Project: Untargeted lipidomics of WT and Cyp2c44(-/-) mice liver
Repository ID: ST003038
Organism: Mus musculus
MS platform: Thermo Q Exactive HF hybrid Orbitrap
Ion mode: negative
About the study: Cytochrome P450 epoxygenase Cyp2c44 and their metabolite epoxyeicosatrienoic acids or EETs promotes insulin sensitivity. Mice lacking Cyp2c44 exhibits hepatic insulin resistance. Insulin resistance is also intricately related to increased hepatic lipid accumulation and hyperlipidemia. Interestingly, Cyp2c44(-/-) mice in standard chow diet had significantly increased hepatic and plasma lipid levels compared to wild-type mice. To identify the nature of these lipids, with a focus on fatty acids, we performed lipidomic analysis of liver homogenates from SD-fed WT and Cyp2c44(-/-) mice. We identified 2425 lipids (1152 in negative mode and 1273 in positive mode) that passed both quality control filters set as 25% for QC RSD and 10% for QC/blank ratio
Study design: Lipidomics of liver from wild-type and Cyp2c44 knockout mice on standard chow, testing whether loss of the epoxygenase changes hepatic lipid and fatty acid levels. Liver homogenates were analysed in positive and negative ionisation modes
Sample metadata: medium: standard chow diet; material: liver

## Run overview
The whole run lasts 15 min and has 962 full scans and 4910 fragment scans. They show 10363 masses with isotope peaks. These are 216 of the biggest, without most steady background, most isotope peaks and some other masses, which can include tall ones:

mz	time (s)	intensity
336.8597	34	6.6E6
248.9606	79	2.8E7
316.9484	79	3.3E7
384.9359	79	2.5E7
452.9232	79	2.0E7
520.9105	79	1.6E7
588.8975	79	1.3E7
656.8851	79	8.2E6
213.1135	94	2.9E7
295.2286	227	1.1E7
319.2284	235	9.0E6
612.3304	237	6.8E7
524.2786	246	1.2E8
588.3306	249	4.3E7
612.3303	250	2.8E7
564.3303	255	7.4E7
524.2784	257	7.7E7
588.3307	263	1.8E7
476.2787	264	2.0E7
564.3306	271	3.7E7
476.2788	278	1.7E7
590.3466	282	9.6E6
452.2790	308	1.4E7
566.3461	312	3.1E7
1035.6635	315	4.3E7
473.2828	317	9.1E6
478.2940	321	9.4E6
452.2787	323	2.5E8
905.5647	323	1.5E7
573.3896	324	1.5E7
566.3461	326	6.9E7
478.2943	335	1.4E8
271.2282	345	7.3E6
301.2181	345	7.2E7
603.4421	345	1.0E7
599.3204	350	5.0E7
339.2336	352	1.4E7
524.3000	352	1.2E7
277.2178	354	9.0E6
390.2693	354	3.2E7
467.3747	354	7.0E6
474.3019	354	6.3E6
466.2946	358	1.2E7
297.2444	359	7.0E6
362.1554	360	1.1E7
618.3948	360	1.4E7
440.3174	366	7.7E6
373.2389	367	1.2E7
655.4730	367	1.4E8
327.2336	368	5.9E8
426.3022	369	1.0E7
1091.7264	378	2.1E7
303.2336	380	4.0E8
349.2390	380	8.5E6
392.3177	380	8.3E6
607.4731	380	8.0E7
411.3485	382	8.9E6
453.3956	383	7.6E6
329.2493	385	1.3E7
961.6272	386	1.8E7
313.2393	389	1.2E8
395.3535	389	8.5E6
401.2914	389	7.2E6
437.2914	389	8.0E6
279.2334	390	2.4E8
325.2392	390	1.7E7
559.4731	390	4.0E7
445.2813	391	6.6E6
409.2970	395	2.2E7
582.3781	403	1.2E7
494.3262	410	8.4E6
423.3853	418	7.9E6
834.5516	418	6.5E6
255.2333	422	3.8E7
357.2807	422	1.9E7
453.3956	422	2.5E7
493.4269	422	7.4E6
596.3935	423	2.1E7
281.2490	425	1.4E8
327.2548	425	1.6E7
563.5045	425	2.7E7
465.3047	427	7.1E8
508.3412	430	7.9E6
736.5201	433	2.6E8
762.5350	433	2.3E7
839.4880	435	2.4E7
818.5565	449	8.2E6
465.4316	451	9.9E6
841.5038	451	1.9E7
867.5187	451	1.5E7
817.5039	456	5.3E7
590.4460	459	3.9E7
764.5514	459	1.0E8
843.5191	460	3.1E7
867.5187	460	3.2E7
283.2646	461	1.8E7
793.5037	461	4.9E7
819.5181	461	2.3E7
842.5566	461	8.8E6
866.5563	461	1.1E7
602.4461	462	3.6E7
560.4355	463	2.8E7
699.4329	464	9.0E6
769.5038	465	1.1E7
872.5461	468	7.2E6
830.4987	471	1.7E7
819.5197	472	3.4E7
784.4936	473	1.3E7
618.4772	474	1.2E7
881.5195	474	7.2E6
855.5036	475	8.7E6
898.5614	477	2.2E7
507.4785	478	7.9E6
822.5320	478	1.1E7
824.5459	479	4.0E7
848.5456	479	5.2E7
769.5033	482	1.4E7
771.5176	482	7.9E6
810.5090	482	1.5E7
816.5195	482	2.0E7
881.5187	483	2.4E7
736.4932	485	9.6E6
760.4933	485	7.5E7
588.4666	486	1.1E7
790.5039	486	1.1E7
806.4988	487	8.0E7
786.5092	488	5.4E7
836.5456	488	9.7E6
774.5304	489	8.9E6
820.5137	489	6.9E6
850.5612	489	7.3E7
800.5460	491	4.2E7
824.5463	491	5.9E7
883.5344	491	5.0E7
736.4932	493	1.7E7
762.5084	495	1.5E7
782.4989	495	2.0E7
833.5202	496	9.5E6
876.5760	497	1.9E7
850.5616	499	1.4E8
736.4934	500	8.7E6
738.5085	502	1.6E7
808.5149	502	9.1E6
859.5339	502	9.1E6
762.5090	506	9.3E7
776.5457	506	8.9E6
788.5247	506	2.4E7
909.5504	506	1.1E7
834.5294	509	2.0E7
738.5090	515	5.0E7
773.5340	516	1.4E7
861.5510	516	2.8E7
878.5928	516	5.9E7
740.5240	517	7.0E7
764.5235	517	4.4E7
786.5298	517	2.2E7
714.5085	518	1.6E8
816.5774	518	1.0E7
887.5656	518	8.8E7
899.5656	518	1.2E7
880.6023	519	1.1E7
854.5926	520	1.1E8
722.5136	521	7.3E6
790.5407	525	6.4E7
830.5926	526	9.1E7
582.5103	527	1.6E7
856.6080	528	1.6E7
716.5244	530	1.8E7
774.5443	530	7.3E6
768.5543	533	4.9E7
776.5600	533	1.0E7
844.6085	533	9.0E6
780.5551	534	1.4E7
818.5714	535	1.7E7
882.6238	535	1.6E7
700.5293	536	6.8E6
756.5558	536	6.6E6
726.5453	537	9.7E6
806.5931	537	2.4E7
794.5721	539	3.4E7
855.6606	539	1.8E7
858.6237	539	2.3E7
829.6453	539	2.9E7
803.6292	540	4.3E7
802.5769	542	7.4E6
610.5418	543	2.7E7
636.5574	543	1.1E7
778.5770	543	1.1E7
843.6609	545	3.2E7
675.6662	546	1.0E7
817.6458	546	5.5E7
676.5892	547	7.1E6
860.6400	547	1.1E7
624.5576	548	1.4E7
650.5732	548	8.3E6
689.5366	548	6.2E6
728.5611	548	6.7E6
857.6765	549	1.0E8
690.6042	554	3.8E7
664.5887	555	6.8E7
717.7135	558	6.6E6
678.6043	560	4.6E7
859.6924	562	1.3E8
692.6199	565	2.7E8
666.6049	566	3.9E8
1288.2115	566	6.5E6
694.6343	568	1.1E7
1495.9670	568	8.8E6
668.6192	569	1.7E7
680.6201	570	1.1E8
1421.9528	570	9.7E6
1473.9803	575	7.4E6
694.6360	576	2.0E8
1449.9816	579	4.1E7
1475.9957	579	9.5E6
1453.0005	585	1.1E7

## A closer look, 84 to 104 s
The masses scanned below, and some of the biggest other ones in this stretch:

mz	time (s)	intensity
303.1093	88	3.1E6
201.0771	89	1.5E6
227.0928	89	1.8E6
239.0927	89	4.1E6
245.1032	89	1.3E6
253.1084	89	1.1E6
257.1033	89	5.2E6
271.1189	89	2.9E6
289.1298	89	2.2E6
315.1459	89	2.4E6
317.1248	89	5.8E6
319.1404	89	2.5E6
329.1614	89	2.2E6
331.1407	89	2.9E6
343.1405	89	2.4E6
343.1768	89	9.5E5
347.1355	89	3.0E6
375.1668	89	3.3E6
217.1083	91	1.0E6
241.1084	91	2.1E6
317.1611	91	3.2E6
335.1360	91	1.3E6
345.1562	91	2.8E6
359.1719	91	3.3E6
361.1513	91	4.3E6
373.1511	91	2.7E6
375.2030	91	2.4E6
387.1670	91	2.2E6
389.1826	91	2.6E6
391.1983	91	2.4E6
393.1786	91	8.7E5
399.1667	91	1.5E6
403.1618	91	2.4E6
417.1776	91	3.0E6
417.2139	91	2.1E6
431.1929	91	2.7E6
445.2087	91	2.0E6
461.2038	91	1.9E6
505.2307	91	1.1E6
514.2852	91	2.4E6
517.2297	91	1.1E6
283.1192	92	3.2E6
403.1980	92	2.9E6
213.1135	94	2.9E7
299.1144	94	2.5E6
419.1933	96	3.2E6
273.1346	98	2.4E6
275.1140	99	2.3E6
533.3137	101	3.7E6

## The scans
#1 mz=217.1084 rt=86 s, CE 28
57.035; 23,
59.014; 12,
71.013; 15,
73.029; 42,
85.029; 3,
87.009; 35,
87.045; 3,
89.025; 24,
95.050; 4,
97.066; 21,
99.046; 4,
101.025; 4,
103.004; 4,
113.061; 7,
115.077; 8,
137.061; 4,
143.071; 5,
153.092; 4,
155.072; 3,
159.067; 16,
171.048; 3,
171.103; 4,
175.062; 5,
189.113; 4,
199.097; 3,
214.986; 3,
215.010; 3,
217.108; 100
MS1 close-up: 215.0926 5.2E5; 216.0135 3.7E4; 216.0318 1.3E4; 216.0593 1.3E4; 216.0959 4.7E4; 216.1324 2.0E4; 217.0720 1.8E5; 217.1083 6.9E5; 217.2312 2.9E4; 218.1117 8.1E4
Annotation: Composition C10H17O5-; not identified further.
Fragment ions:
- m/z 217.108 C10H17O5- precursor
- m/z 189.113 C9H17O4- (CO lost)
- m/z 175.062 C7H11O5- (C3H6 lost)
- m/z 171.103 C9H15O3- (CH2O2 lost)
- m/z 159.067 C7H11O4- (C3H6O lost)
- m/z 155.072 C8H11O3- (C2H6O2 lost)
- m/z 153.092 C9H13O2- (CH2O2 + H2O lost)
- m/z 143.071 C7H11O3- (C3H6O2 lost)
- m/z 137.061 C8H9O2-
- m/z 115.077 C6H11O2- (C4H6O3 lost)
- m/z 113.061 C6H9O2- (C4H8O3 lost)
- m/z 103.004 C3H3O4- (C7H14O lost)
- m/z 101.025 C4H5O3- (C6H12O2 lost)
- m/z 99.046 C5H7O2- (C5H10O3 lost)
- m/z 97.066 C6H9O- (C4H8O4 lost)
- m/z 95.050 C6H7O- (C4H10O4 lost)
- m/z 89.025 C3H5O3- (C7H12O2 lost)
- m/z 87.045 C4H7O2- (C6H10O3 lost)
- m/z 87.009 C3H3O3- (C7H14O2 lost)
- m/z 85.029 C4H5O2- (C6H12O3 lost)
- m/z 73.029 C3H5O2- (C7H12O3 lost)
- m/z 71.013 C3H3O2- (C7H14O3 lost)
- m/z 59.014 C2H3O2- (C8H14O3 lost)
- m/z 57.035 C3H5O- (C7H12O4 lost)

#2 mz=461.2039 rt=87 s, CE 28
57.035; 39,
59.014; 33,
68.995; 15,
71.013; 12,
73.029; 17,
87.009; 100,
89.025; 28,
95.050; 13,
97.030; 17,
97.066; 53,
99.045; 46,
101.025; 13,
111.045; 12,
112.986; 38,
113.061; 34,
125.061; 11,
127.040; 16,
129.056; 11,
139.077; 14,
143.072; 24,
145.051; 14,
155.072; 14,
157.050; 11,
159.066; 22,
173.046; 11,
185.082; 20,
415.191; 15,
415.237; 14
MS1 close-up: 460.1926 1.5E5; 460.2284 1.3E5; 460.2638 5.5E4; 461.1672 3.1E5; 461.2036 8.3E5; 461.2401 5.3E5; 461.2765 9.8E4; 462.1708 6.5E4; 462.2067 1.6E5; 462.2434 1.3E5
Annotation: Composition C21H33O11-; not identified further.
Fragment ions:
- m/z 185.082 C9H13O4-
- m/z 173.046 C7H9O5-
- m/z 159.066 C7H11O4-
- m/z 157.050 C7H9O4-
- m/z 155.072 C8H11O3-
- m/z 145.051 C6H9O4-
- m/z 143.072 C7H11O3-
- m/z 139.077 C8H11O2-
- m/z 129.056 C6H9O3-
- m/z 127.040 C6H7O3-
- m/z 125.061 C7H9O2-
- m/z 113.061 C6H9O2-
- m/z 111.045 C6H7O2-
- m/z 101.025 C4H5O3-
- m/z 99.045 C5H7O2-
- m/z 97.066 C6H9O-
- m/z 97.030 C5H5O2-
- m/z 95.050 C6H7O-
- m/z 89.025 C3H5O3-
- m/z 87.009 C3H3O3-
- m/z 73.029 C3H5O2-
- m/z 71.013 C3H3O2-
- m/z 59.014 C2H3O2-
- m/z 57.035 C3H5O-

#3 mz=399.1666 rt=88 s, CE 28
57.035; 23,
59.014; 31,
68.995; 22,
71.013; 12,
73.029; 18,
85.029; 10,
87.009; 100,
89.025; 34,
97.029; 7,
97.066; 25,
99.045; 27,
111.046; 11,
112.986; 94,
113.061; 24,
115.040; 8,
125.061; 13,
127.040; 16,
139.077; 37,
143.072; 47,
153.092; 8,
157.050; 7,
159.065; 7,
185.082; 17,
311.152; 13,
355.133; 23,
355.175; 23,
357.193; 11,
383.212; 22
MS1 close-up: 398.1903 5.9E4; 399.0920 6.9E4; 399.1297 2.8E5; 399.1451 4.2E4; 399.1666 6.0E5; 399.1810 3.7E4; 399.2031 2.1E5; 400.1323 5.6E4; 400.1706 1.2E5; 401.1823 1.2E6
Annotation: Ion formula probably C19H27O9-. The spectrum may be mixed.
Fragment ions:
- m/z 311.152 C16H23O6- (C3H4O3 lost)
- m/z 185.082 C9H13O4-
- m/z 153.092 C9H13O2-
- m/z 143.072 C7H11O3-
- m/z 139.077 C8H11O2-
- m/z 127.040 C6H7O3-
- m/z 125.061 C7H9O2-
- m/z 115.040 C5H7O3-
- m/z 113.061 C6H9O2-
- m/z 111.046 C6H7O2-
- m/z 99.045 C5H7O2-
- m/z 97.066 C6H9O-
- m/z 97.029 C5H5O2-
- m/z 89.025 C3H5O3-
- m/z 87.009 C3H3O3-
- m/z 85.029 C4H5O2-
- m/z 73.029 C3H5O2-
- m/z 59.014 C2H3O2-
- m/z 57.035 C3H5O-

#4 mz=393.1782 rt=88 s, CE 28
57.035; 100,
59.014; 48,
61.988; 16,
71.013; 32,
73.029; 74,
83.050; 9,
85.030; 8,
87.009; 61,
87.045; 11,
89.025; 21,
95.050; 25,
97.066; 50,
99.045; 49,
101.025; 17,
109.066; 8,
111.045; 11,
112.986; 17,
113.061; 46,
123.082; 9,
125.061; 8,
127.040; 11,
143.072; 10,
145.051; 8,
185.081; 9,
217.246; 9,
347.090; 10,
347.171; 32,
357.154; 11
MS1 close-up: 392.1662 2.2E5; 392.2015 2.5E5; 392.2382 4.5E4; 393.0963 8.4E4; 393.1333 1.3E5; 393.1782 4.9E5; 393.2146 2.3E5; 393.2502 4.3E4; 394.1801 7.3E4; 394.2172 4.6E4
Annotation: Ion formula probably C17H29O10-. Another ion of the same compound would help confirm this. The spectrum may be mixed.
Fragment ions:
- m/z 347.171 C16H27O8- (CH2O2 lost)
- m/z 185.081 C9H13O4-
- m/z 145.051 C6H9O4-
- m/z 143.072 C7H11O3-
- m/z 127.040 C6H7O3-
- m/z 125.061 C7H9O2-
- m/z 123.082 C8H11O-
- m/z 113.061 C6H9O2-
- m/z 111.045 C6H7O2-
- m/z 109.066 C7H9O-
- m/z 101.025 C4H5O3-
- m/z 99.045 C5H7O2-
- m/z 97.066 C6H9O-
- m/z 95.050 C6H7O-
- m/z 89.025 C3H5O3-
- m/z 87.045 C4H7O2-
- m/z 87.009 C3H3O3-
- m/z 85.030 C4H5O2-
- m/z 83.050 C5H7O-
- m/z 73.029 C3H5O2-
- m/z 71.013 C3H3O2-
- m/z 59.014 C2H3O2-
- m/z 57.035 C3H5O-

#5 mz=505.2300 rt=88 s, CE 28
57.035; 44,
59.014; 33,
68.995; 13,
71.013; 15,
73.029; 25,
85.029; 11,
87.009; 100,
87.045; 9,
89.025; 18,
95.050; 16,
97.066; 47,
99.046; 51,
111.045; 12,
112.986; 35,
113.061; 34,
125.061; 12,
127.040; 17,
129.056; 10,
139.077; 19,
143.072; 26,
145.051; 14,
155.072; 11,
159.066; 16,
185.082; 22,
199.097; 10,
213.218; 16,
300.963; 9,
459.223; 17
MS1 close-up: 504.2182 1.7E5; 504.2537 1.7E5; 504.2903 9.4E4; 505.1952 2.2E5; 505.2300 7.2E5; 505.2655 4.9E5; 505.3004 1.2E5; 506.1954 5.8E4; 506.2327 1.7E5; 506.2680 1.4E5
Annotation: Composition C23H37O12-; not identified further.
Fragment ions:
- m/z 459.223 C22H35O10- (CH2O2 lost)
- m/z 199.097 C10H15O4-
- m/z 185.082 C9H13O4-
- m/z 159.066 C7H11O4-
- m/z 155.072 C8H11O3-
- m/z 145.051 C6H9O4-
- m/z 143.072 C7H11O3-
- m/z 139.077 C8H11O2-
- m/z 129.056 C6H9O3-
- m/z 127.040 C6H7O3-
- m/z 125.061 C7H9O2-
- m/z 113.061 C6H9O2-
- m/z 111.045 C6H7O2-
- m/z 99.046 C5H7O2-
- m/z 97.066 C6H9O-
- m/z 95.050 C6H7O-
- m/z 89.025 C3H5O3-
- m/z 87.045 C4H7O2-
- m/z 87.009 C3H3O3-
- m/z 85.029 C4H5O2-
- m/z 73.029 C3H5O2-
- m/z 71.013 C3H3O2-
- m/z 59.014 C2H3O2-
- m/z 57.035 C3H5O-

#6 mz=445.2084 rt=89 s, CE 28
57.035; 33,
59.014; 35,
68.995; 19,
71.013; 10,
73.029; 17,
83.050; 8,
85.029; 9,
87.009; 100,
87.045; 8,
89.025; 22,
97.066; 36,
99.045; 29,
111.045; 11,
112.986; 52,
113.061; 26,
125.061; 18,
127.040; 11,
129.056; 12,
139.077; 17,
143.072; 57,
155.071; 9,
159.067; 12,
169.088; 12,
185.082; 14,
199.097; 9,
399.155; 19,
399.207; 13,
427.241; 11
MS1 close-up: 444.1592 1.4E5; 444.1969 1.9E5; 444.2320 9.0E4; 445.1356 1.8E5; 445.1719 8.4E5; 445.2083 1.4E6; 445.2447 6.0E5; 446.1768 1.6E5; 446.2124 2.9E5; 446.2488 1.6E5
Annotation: Ion formula probably C21H33O10-. The spectrum may be mixed.
Fragment ions:
- m/z 199.097 C10H15O4-
- m/z 185.082 C9H13O4-
- m/z 169.088 C9H13O3-
- m/z 159.067 C7H11O4-
- m/z 155.071 C8H11O3-
- m/z 143.072 C7H11O3-
- m/z 139.077 C8H11O2-
- m/z 129.056 C6H9O3-
- m/z 127.040 C6H7O3-
- m/z 125.061 C7H9O2-
- m/z 113.061 C6H9O2-
- m/z 111.045 C6H7O2-
- m/z 99.045 C5H7O2-
- m/z 97.066 C6H9O-
- m/z 89.025 C3H5O3-
- m/z 87.045 C4H7O2-
- m/z 87.009 C3H3O3-
- m/z 85.029 C4H5O2-
- m/z 83.050 C5H7O-
- m/z 73.029 C3H5O2-
- m/z 71.013 C3H3O2-
- m/z 59.014 C2H3O2-
- m/z 57.035 C3H5O-

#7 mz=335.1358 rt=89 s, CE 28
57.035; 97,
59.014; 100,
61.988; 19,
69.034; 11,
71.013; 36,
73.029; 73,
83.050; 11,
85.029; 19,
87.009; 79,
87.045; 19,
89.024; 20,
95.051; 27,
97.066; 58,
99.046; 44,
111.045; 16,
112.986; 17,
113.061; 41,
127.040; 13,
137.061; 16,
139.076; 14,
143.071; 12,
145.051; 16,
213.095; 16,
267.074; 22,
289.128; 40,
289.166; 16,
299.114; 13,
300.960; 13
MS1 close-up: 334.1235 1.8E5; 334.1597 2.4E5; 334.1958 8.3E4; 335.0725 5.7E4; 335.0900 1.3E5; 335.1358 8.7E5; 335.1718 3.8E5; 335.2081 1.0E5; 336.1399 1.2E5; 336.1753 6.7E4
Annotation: Composition C14H23O9-; not identified further. Another ion of the same compound would help confirm this.
Fragment ions:
- m/z 299.114 C14H19O7- (2 H2O lost)
- m/z 145.051 C6H9O4- (C8H14O5 lost)
- m/z 143.071 C7H11O3- (C7H12O6 lost)
- m/z 139.076 C8H11O2- (C6H12O7 lost)
- m/z 137.061 C8H9O2- (C6H14O7 lost)
- m/z 127.040 C6H7O3-
- m/z 113.061 C6H9O2-
- m/z 111.045 C6H7O2-
- m/z 99.046 C5H7O2-
- m/z 97.066 C6H9O-
- m/z 95.051 C6H7O-
- m/z 89.024 C3H5O3-
- m/z 87.045 C4H7O2-
- m/z 87.009 C3H3O3-
- m/z 85.029 C4H5O2-
- m/z 83.050 C5H7O-
- m/z 73.029 C3H5O2-
- m/z 71.013 C3H3O2-
- m/z 59.014 C2H3O2-
- m/z 57.035 C3H5O-

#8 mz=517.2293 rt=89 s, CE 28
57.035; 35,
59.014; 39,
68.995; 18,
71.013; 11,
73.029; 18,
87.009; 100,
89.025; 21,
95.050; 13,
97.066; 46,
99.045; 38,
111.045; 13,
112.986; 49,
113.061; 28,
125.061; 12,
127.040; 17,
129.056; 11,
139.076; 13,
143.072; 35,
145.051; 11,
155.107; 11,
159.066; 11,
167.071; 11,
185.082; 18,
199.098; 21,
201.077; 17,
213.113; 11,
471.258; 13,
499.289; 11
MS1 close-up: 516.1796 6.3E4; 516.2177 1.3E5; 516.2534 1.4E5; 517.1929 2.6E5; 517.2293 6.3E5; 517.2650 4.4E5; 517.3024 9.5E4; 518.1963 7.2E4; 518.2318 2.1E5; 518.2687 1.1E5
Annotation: Ion formula probably C24H37O12-. The spectrum may be mixed.
Fragment ions:
- m/z 213.113 C11H17O4-
- m/z 201.077 C9H13O5-
- m/z 199.098 C10H15O4-
- m/z 185.082 C9H13O4-
- m/z 167.071 C9H11O3-
- m/z 159.066 C7H11O4-
- m/z 155.107 C9H15O2-
- m/z 145.051 C6H9O4-
- m/z 143.072 C7H11O3-
- m/z 139.076 C8H11O2-
- m/z 129.056 C6H9O3-
- m/z 127.040 C6H7O3-
- m/z 125.061 C7H9O2-
- m/z 113.061 C6H9O2-
- m/z 111.045 C6H7O2-
- m/z 99.045 C5H7O2-
- m/z 97.066 C6H9O-
- m/z 95.050 C6H7O-
- m/z 89.025 C3H5O3-
- m/z 87.009 C3H3O3-
- m/z 73.029 C3H5O2-
- m/z 59.014 C2H3O2-
- m/z 57.035 C3H5O-

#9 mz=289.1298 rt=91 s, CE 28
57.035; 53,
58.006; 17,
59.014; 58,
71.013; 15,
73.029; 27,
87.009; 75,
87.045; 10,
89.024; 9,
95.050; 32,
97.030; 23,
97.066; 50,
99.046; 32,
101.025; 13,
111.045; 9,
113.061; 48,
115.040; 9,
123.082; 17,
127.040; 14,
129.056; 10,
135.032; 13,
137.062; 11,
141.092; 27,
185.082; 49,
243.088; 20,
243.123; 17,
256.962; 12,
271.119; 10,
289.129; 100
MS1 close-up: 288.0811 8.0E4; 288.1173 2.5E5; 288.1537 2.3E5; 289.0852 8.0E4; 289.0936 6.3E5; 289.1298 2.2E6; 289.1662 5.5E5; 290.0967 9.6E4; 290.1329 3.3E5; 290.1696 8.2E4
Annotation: Appears at about the same time as scan 7, and the two masses fit one molecule, C13H22O7, as [M+HCOO]- there and [M-H]- here. The ion is then C13H21O7-.
Fragment ions:
- m/z 289.129 C13H21O7- precursor
- m/z 271.119 C13H19O6- (H2O lost)
- m/z 243.088 C11H15O6- (C2H6O lost)
- m/z 185.082 C9H13O4- (C4H8O3 lost)
- m/z 141.092 C8H13O2- (C5H8O5 lost)
- m/z 137.062 C8H9O2- (C5H12O5 lost)
- m/z 129.056 C6H9O3- (C7H12O4 lost)
- m/z 127.040 C6H7O3- (C7H14O4 lost)
- m/z 123.082 C8H11O- (C5H10O6 lost)
- m/z 115.040 C5H7O3- (C8H14O4 lost)
- m/z 113.061 C6H9O2- (C7H12O5 lost)
- m/z 111.045 C6H7O2- (C7H14O5 lost)
- m/z 101.025 C4H5O3- (C9H16O4 lost)
- m/z 99.046 C5H7O2- (C8H14O5 lost)
- m/z 97.066 C6H9O- (C7H12O6 lost)
- m/z 97.030 C5H5O2- (C8H16O5 lost)
- m/z 95.050 C6H7O- (C7H14O6 lost)
- m/z 89.024 C3H5O3-
- m/z 87.045 C4H7O2-
- m/z 87.009 C3H3O3-
- m/z 73.029 C3H5O2-
- m/z 71.013 C3H3O2-
- m/z 59.014 C2H3O2-
- m/z 57.035 C3H5O-

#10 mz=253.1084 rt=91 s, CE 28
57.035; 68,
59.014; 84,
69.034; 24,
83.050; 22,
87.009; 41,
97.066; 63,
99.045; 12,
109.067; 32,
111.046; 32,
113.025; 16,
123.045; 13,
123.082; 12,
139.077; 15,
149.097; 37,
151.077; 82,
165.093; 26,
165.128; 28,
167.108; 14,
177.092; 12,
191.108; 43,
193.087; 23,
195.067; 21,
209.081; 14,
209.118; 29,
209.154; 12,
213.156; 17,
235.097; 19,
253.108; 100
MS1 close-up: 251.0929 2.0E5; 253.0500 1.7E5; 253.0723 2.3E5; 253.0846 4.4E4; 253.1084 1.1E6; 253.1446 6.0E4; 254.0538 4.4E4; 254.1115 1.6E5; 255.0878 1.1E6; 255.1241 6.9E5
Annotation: Composition C13H17O5-; not identified further.
Fragment ions:
- m/z 253.108 C13H17O5- precursor
- m/z 235.097 C13H15O4- (H2O lost)
- m/z 209.118 C12H17O3- (CO2 lost)
- m/z 209.081 C11H13O4- (C2H4O lost)
- m/z 195.067 C10H11O4- (C3H6O lost)
- m/z 193.087 C11H13O3- (C2H4O2 lost)
- m/z 191.108 C12H15O2- (CH2O3 lost)
- m/z 177.092 C11H13O2- (C2H4O3 lost)
- m/z 167.108 C10H15O2- (C3H2O3 lost)
- m/z 165.128 C11H17O- (C2O4 lost)
- m/z 165.093 C10H13O2- (C3H4O3 lost)
- m/z 151.077 C9H11O2- (C4H6O3 lost)
- m/z 149.097 C10H13O- (C3H4O4 lost)
- m/z 139.077 C8H11O2- (C5H6O3 lost)
- m/z 123.082 C8H11O- (C5H6O4 lost)
- m/z 123.045 C7H7O2- (C6H10O3 lost)
- m/z 113.025 C5H5O3- (C8H12O2 lost)
- m/z 111.046 C6H7O2- (C7H10O3 lost)
- m/z 109.067 C7H9O- (C6H8O4 lost)
- m/z 99.045 C5H7O2- (C8H10O3 lost)
- m/z 97.066 C6H9O- (C7H8O4 lost)
- m/z 87.009 C3H3O3- (C10H14O2 lost)
- m/z 83.050 C5H7O- (C8H10O4 lost)
- m/z 69.034 C4H5O- (C9H12O4 lost)
- m/z 59.014 C2H3O2- (C11H14O3 lost)
- m/z 57.035 C3H5O- (C10H12O4 lost)

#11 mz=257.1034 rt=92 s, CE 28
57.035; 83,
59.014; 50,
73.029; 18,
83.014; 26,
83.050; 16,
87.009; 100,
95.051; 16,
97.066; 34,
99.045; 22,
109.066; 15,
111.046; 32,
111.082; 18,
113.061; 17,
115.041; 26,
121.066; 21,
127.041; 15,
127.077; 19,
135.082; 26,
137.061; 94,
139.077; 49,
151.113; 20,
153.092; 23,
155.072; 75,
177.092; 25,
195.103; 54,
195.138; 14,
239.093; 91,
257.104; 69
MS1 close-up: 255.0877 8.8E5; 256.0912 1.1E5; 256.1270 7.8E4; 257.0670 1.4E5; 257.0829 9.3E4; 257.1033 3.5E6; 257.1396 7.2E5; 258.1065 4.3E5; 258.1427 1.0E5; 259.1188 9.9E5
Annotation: Composition C12H17O6-; not identified further.
Fragment ions:
- m/z 257.104 C12H17O6- precursor
- m/z 239.093 C12H15O5- (H2O lost)
- m/z 195.103 C11H15O3- (CH2O3 lost)
- m/z 177.092 C11H13O2- (CH4O4 lost)
- m/z 155.072 C8H11O3- (C4H6O3 lost)
- m/z 153.092 C9H13O2- (C3H4O4 lost)
- m/z 151.113 C10H15O- (C2H2O5 lost)
- m/z 139.077 C8H11O2- (C4H6O4 lost)
- m/z 137.061 C8H9O2- (C4H8O4 lost)
- m/z 135.082 C9H11O- (C3H6O5 lost)
- m/z 127.077 C7H11O2- (C5H6O4 lost)
- m/z 127.041 C6H7O3- (C6H10O3 lost)
- m/z 121.066 C8H9O- (C4H8O5 lost)
- m/z 115.041 C5H7O3- (C7H10O3 lost)
- m/z 113.061 C6H9O2- (C6H8O4 lost)
- m/z 111.082 C7H11O- (C5H6O5 lost)
- m/z 111.046 C6H7O2- (C6H10O4 lost)
- m/z 109.066 C7H9O- (C5H8O5 lost)
- m/z 99.045 C5H7O2- (C7H10O4 lost)
- m/z 97.066 C6H9O- (C6H8O5 lost)
- m/z 95.051 C6H7O- (C6H10O5 lost)
- m/z 87.009 C3H3O3- (C9H14O3 lost)
- m/z 83.050 C5H7O- (C7H10O5 lost)
- m/z 83.014 C4H3O2- (C8H14O4 lost)
- m/z 73.029 C3H5O2- (C9H12O4 lost)
- m/z 59.014 C2H3O2- (C10H14O4 lost)
- m/z 57.035 C3H5O-

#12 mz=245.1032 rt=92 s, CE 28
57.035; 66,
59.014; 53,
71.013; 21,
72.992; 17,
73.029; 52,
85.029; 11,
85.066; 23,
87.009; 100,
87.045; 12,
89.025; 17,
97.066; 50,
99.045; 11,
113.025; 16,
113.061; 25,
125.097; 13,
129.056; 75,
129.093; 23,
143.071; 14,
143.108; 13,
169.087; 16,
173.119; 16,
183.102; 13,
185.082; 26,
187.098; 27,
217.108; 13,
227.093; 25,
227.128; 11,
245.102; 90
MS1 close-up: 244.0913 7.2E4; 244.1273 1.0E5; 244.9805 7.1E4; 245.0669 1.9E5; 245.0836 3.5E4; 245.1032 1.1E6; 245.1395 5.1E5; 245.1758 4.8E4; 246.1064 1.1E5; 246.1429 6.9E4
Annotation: Composition C11H17O6-; not identified further.
Fragment ions:
- m/z 245.102 C11H17O6- precursor
- m/z 227.093 C11H15O5- (H2O lost)
- m/z 217.108 C10H17O5- (CO lost)
- m/z 187.098 C9H15O4- (C2H2O2 lost)
- m/z 185.082 C9H13O4- (C2H4O2 lost)
- m/z 183.102 C10H15O3- (CH2O3 lost)
- m/z 173.119 C9H17O3- (C2O3 lost)
- m/z 169.087 C9H13O3- (C2H4O3 lost)
- m/z 143.108 C8H15O2- (C3H2O4 lost)
- m/z 143.071 C7H11O3- (C4H6O3 lost)
- m/z 129.093 C7H13O2- (C4H4O4 lost)
- m/z 129.056 C6H9O3- (C5H8O3 lost)
- m/z 125.097 C8H13O- (C3H4O5 lost)
- m/z 113.061 C6H9O2- (C5H8O4 lost)
- m/z 113.025 C5H5O3- (C6H12O3 lost)
- m/z 99.045 C5H7O2- (C6H10O4 lost)
- m/z 97.066 C6H9O- (C5H8O5 lost)
- m/z 89.025 C3H5O3- (C8H12O3 lost)
- m/z 87.045 C4H7O2- (C7H10O4 lost)
- m/z 87.009 C3H3O3- (C8H14O3 lost)
- m/z 85.066 C5H9O- (C6H8O5 lost)
- m/z 85.029 C4H5O2- (C7H12O4 lost)
- m/z 73.029 C3H5O2- (C8H12O4 lost)
- m/z 72.992 C2HO3- (C9H16O3 lost)
- m/z 71.013 C3H3O2- (C8H14O4 lost)
- m/z 59.014 C2H3O2- (C9H14O4 lost)
- m/z 57.035 C3H5O- (C8H12O5 lost)

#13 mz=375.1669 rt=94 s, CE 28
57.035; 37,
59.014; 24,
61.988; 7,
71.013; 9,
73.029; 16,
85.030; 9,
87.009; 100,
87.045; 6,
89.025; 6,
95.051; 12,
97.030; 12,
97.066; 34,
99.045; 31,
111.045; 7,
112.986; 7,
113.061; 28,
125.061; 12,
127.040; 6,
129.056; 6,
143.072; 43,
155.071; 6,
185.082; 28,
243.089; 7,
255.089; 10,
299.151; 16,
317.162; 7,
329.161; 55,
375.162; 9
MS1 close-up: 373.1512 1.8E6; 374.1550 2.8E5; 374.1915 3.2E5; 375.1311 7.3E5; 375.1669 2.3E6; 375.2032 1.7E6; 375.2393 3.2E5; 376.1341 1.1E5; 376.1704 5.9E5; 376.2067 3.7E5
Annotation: Ion formula probably C17H27O9-. The spectrum may be mixed.
Fragment ions:
- m/z 329.161 C16H25O7- (CH2O2 lost)
- m/z 317.162 C15H25O7- (C2H2O2 lost)
- m/z 299.151 C15H23O6- (C2H4O3 lost)
- m/z 255.089 C12H15O6- (C5H12O3 lost)
- m/z 243.089 C11H15O6- (C6H12O3 lost)
- m/z 185.082 C9H13O4- (C8H14O5 lost)
- m/z 155.071 C8H11O3-
- m/z 143.072 C7H11O3-
- m/z 129.056 C6H9O3-
- m/z 127.040 C6H7O3-
- m/z 125.061 C7H9O2-
- m/z 113.061 C6H9O2-
- m/z 111.045 C6H7O2-
- m/z 99.045 C5H7O2-
- m/z 97.066 C6H9O-
- m/z 97.030 C5H5O2-
- m/z 95.051 C6H7O-
- m/z 89.025 C3H5O3-
- m/z 87.045 C4H7O2-
- m/z 87.009 C3H3O3-
- m/z 85.030 C4H5O2-
- m/z 73.029 C3H5O2-
- m/z 71.013 C3H3O2-
- m/z 59.014 C2H3O2-
- m/z 57.035 C3H5O-

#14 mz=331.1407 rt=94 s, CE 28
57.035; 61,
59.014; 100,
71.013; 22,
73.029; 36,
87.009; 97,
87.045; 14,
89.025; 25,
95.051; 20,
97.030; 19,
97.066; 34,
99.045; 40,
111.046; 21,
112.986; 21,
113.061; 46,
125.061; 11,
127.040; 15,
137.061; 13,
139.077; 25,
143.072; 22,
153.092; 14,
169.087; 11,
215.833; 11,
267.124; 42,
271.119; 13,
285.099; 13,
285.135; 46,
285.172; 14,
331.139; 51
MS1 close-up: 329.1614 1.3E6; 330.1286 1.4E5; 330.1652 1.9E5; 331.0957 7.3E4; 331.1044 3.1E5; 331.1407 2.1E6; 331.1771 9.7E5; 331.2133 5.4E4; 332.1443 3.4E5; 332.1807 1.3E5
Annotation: Composition C15H23O8-; not identified further.
Fragment ions:
- m/z 331.139 C15H23O8- precursor
- m/z 285.135 C14H21O6- (CH2O2 lost)
- m/z 285.099 C13H17O7- (C2H6O lost)
- m/z 271.119 C13H19O6- (C2H4O2 lost)
- m/z 267.124 C14H19O5- (CH2O2 + H2O lost)
- m/z 169.087 C9H13O3- (C6H10O5 lost)
- m/z 153.092 C9H13O2- (C6H10O6 lost)
- m/z 143.072 C7H11O3- (C8H12O5 lost)
- m/z 139.077 C8H11O2- (C7H12O6 lost)
- m/z 137.061 C8H9O2- (C7H14O6 lost)
- m/z 127.040 C6H7O3-
- m/z 125.061 C7H9O2-
- m/z 113.061 C6H9O2-
- m/z 111.046 C6H7O2-
- m/z 99.045 C5H7O2-
- m/z 97.066 C6H9O-
- m/z 97.030 C5H5O2-
- m/z 95.051 C6H7O-
- m/z 89.025 C3H5O3-
- m/z 87.045 C4H7O2-
- m/z 87.009 C3H3O3-
- m/z 73.029 C3H5O2-
- m/z 71.013 C3H3O2-
- m/z 59.014 C2H3O2-
- m/z 57.035 C3H5O-

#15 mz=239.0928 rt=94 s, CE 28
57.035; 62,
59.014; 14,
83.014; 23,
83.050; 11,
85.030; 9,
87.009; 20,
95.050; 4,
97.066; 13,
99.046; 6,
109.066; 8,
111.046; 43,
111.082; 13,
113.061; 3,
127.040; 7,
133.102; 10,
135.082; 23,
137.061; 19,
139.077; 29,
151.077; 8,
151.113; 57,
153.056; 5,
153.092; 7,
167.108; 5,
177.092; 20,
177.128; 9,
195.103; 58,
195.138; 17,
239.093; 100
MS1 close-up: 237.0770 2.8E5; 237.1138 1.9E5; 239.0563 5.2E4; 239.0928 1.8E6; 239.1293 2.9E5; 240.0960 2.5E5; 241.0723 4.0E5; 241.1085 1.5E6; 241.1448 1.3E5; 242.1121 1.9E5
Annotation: Appears at about the same time as scan 11, and the two masses fit one molecule, C12H18O6, as [M-H]- there and [M-H-H2O]- here. The ion is then C12H15O5-.
Fragment ions:
- m/z 239.093 C12H15O5- precursor
- m/z 195.103 C11H15O3- (CO2 lost)
- m/z 177.092 C11H13O2- (CH2O3 lost)
- m/z 167.108 C10H15O2- (C2O3 lost)
- m/z 153.092 C9H13O2- (C3H2O3 lost)
- m/z 153.056 C8H9O3- (C4H6O2 lost)
- m/z 151.113 C10H15O- (C2O4 lost)
- m/z 151.077 C9H11O2- (C3H4O3 lost)
- m/z 139.077 C8H11O2- (C4H4O3 lost)
- m/z 137.061 C8H9O2- (C4H6O3 lost)
- m/z 135.082 C9H11O- (C3H4O4 lost)
- m/z 133.102 C10H13- (C2H2O5 lost)
- m/z 127.040 C6H7O3- (C6H8O2 lost)
- m/z 113.061 C6H9O2- (C6H6O3 lost)
- m/z 111.082 C7H11O- (C5H4O4 lost)
- m/z 111.046 C6H7O2- (C6H8O3 lost)
- m/z 109.066 C7H9O- (C5H6O4 lost)
- m/z 99.046 C5H7O2- (C7H8O3 lost)
- m/z 97.066 C6H9O- (C6H6O4 lost)
- m/z 95.050 C6H7O- (C6H8O4 lost)
- m/z 87.009 C3H3O3- (C9H12O2 lost)
- m/z 85.030 C4H5O2- (C8H10O3 lost)
- m/z 83.050 C5H7O- (C7H8O4 lost)
- m/z 83.014 C4H3O2- (C8H12O3 lost)
- m/z 59.014 C2H3O2- (C10H12O3 lost)
- m/z 57.035 C3H5O- (C9H10O4 lost)

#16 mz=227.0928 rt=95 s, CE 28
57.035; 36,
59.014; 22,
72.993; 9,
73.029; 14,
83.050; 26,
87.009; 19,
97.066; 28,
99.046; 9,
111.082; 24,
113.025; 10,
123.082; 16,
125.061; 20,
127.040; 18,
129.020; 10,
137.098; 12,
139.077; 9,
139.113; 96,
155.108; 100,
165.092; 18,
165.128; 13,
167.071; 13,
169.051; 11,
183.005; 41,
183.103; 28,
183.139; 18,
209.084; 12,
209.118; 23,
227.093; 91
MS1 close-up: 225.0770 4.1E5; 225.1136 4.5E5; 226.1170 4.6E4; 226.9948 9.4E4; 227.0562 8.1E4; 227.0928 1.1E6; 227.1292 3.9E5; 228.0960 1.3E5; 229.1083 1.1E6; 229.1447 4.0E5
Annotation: Composition C11H15O5-; not identified further.
Fragment ions:
- m/z 227.093 C11H15O5- precursor
- m/z 183.103 C10H15O3- (CO2 lost)
- m/z 169.051 C8H9O4- (C3H6O lost)
- m/z 167.071 C9H11O3- (C2H4O2 lost)
- m/z 165.092 C10H13O2- (CH2O3 lost)
- m/z 155.108 C9H15O2- (C2O3 lost)
- m/z 139.113 C9H15O- (C2O4 lost)
- m/z 139.077 C8H11O2- (C3H4O3 lost)
- m/z 137.098 C9H13O- (C2H2O4 lost)
- m/z 129.020 C5H5O4- (C6H10O lost)
- m/z 127.040 C6H7O3- (C5H8O2 lost)
- m/z 125.061 C7H9O2- (C4H6O3 lost)
- m/z 123.082 C8H11O- (C3H4O4 lost)
- m/z 113.025 C5H5O3- (C6H10O2 lost)
- m/z 111.082 C7H11O- (C4H4O4 lost)
- m/z 99.046 C5H7O2- (C6H8O3 lost)
- m/z 97.066 C6H9O- (C5H6O4 lost)
- m/z 87.009 C3H3O3- (C8H12O2 lost)
- m/z 83.050 C5H7O- (C6H8O4 lost)
- m/z 73.029 C3H5O2- (C8H10O3 lost)
- m/z 72.993 C2HO3- (C9H14O2 lost)
- m/z 59.014 C2H3O2- (C9H12O3 lost)
- m/z 57.035 C3H5O- (C8H10O4 lost)

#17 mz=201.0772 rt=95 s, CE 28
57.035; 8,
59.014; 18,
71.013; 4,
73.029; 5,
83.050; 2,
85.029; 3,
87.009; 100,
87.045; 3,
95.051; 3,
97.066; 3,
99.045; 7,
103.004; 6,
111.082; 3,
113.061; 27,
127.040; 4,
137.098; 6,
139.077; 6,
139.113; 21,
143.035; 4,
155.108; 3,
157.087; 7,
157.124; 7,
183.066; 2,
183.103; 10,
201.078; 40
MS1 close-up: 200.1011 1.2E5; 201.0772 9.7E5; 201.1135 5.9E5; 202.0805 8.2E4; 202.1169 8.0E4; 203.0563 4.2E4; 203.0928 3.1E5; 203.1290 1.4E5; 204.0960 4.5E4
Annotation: Ion formula probably C9H13O5-.
Fragment ions:
- m/z 201.078 C9H13O5- precursor
- m/z 157.087 C8H13O3- (CO2 lost)
- m/z 139.077 C8H11O2- (CH2O3 lost)
- m/z 127.040 C6H7O3- (C3H6O2 lost)
- m/z 113.061 C6H9O2- (C3H4O3 lost)
- m/z 103.004 C3H3O4- (C6H10O lost)
- m/z 99.045 C5H7O2- (C4H6O3 lost)
- m/z 87.009 C3H3O3- (C6H10O2 lost)
- m/z 73.029 C3H5O2- (C6H8O3 lost)
- m/z 71.013 C3H3O2- (C6H10O3 lost)
- m/z 59.014 C2H3O2- (C7H10O3 lost)
- m/z 57.035 C3H5O- (C6H8O4 lost)

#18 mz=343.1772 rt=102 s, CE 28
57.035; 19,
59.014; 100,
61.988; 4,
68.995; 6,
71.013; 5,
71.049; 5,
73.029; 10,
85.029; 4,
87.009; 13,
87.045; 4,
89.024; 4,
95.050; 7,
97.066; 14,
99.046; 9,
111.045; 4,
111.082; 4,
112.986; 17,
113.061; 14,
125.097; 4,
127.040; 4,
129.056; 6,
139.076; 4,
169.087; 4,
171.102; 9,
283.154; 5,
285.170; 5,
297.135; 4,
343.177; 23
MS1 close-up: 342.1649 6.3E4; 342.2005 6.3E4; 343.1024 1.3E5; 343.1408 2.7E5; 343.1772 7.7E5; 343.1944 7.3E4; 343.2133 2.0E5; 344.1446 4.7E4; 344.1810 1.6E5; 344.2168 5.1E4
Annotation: Composition C17H27O7-; not identified further. Another ion of the same compound would help confirm this.
Fragment ions:
- m/z 343.177 C17H27O7- precursor
- m/z 297.135 C15H21O6- (C2H6O lost)
- m/z 285.170 C15H25O5- (C2H2O2 lost)
- m/z 283.154 C15H23O5- (C2H4O2 lost)
- m/z 171.102 C9H15O3- (C8H12O4 lost)
- m/z 129.056 C6H9O3-
- m/z 113.061 C6H9O2-
- m/z 111.082 C7H11O-
- m/z 111.045 C6H7O2-
- m/z 99.046 C5H7O2-
- m/z 97.066 C6H9O-
- m/z 95.050 C6H7O-
- m/z 89.024 C3H5O3-
- m/z 87.009 C3H3O3-
- m/z 85.029 C4H5O2-
- m/z 73.029 C3H5O2-
- m/z 71.013 C3H3O2-
- m/z 59.014 C2H3O2-
- m/z 57.035 C3H5O-

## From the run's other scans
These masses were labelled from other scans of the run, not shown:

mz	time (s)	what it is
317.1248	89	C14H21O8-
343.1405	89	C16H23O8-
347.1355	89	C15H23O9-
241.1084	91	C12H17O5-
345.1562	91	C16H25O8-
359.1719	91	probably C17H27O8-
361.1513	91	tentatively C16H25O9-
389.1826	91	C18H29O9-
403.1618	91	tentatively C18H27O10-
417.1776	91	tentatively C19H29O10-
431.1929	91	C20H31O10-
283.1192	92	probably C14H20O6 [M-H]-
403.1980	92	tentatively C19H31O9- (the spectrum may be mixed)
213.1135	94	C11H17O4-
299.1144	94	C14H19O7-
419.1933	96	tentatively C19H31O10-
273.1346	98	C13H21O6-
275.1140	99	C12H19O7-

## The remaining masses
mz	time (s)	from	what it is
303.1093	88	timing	probably [M+HCOO]- of the molecule that gives 257.1033 (C12H18O6)
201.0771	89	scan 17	tentatively C9H13O5-
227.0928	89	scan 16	C11H15O5-
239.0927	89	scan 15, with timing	probably [M-H-H2O]- of the molecule that gives 257.1033 (C12H18O6)
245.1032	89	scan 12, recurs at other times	C11H17O6- (perhaps background, or a peak's tail)
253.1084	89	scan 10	C13H17O5-
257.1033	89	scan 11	C12H17O6-, which with 303.1093 and 239.0927 fits [M-H]- of C12H18O6
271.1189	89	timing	probably [M-H-H2O]- of the molecule that gives 335.1360 (C13H22O7)
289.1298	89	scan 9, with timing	probably [M-H]- of the molecule that gives 335.1360 (C13H22O7)
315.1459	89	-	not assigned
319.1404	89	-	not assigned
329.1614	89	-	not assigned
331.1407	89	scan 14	C15H23O8-
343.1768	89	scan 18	probably C17H27O7-
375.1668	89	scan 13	tentatively C17H27O9- (the spectrum may be mixed)
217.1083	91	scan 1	C10H17O5-
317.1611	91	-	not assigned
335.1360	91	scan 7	probably C14H23O9-, which with 289.1298 and 271.1189 fits [M+HCOO]- of C13H22O7
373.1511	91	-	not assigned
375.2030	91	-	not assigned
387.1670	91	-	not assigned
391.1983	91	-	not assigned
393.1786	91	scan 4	tentatively C17H29O10- (the spectrum may be mixed)
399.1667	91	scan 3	tentatively C19H27O9- (the spectrum may be mixed)
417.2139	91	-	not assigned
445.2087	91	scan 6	tentatively C21H33O10- (the spectrum may be mixed)
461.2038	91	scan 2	C21H33O11-
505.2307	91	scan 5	C23H37O12-
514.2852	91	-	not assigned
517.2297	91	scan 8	tentatively C24H37O12- (the spectrum may be mixed)
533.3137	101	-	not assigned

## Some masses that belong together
- At 89 s, 3 masses probably come from one molecule, C12H18O6: 257.1033 [M-H]-, 303.1093 [M+HCOO]- and 239.0927 [M-H-H2O]-.
- At 91 s, 3 masses probably come from one molecule, C13H22O7: 335.1360 [M+HCOO]-, 289.1298 [M-H]- and 271.1189 [M-H-H2O]-.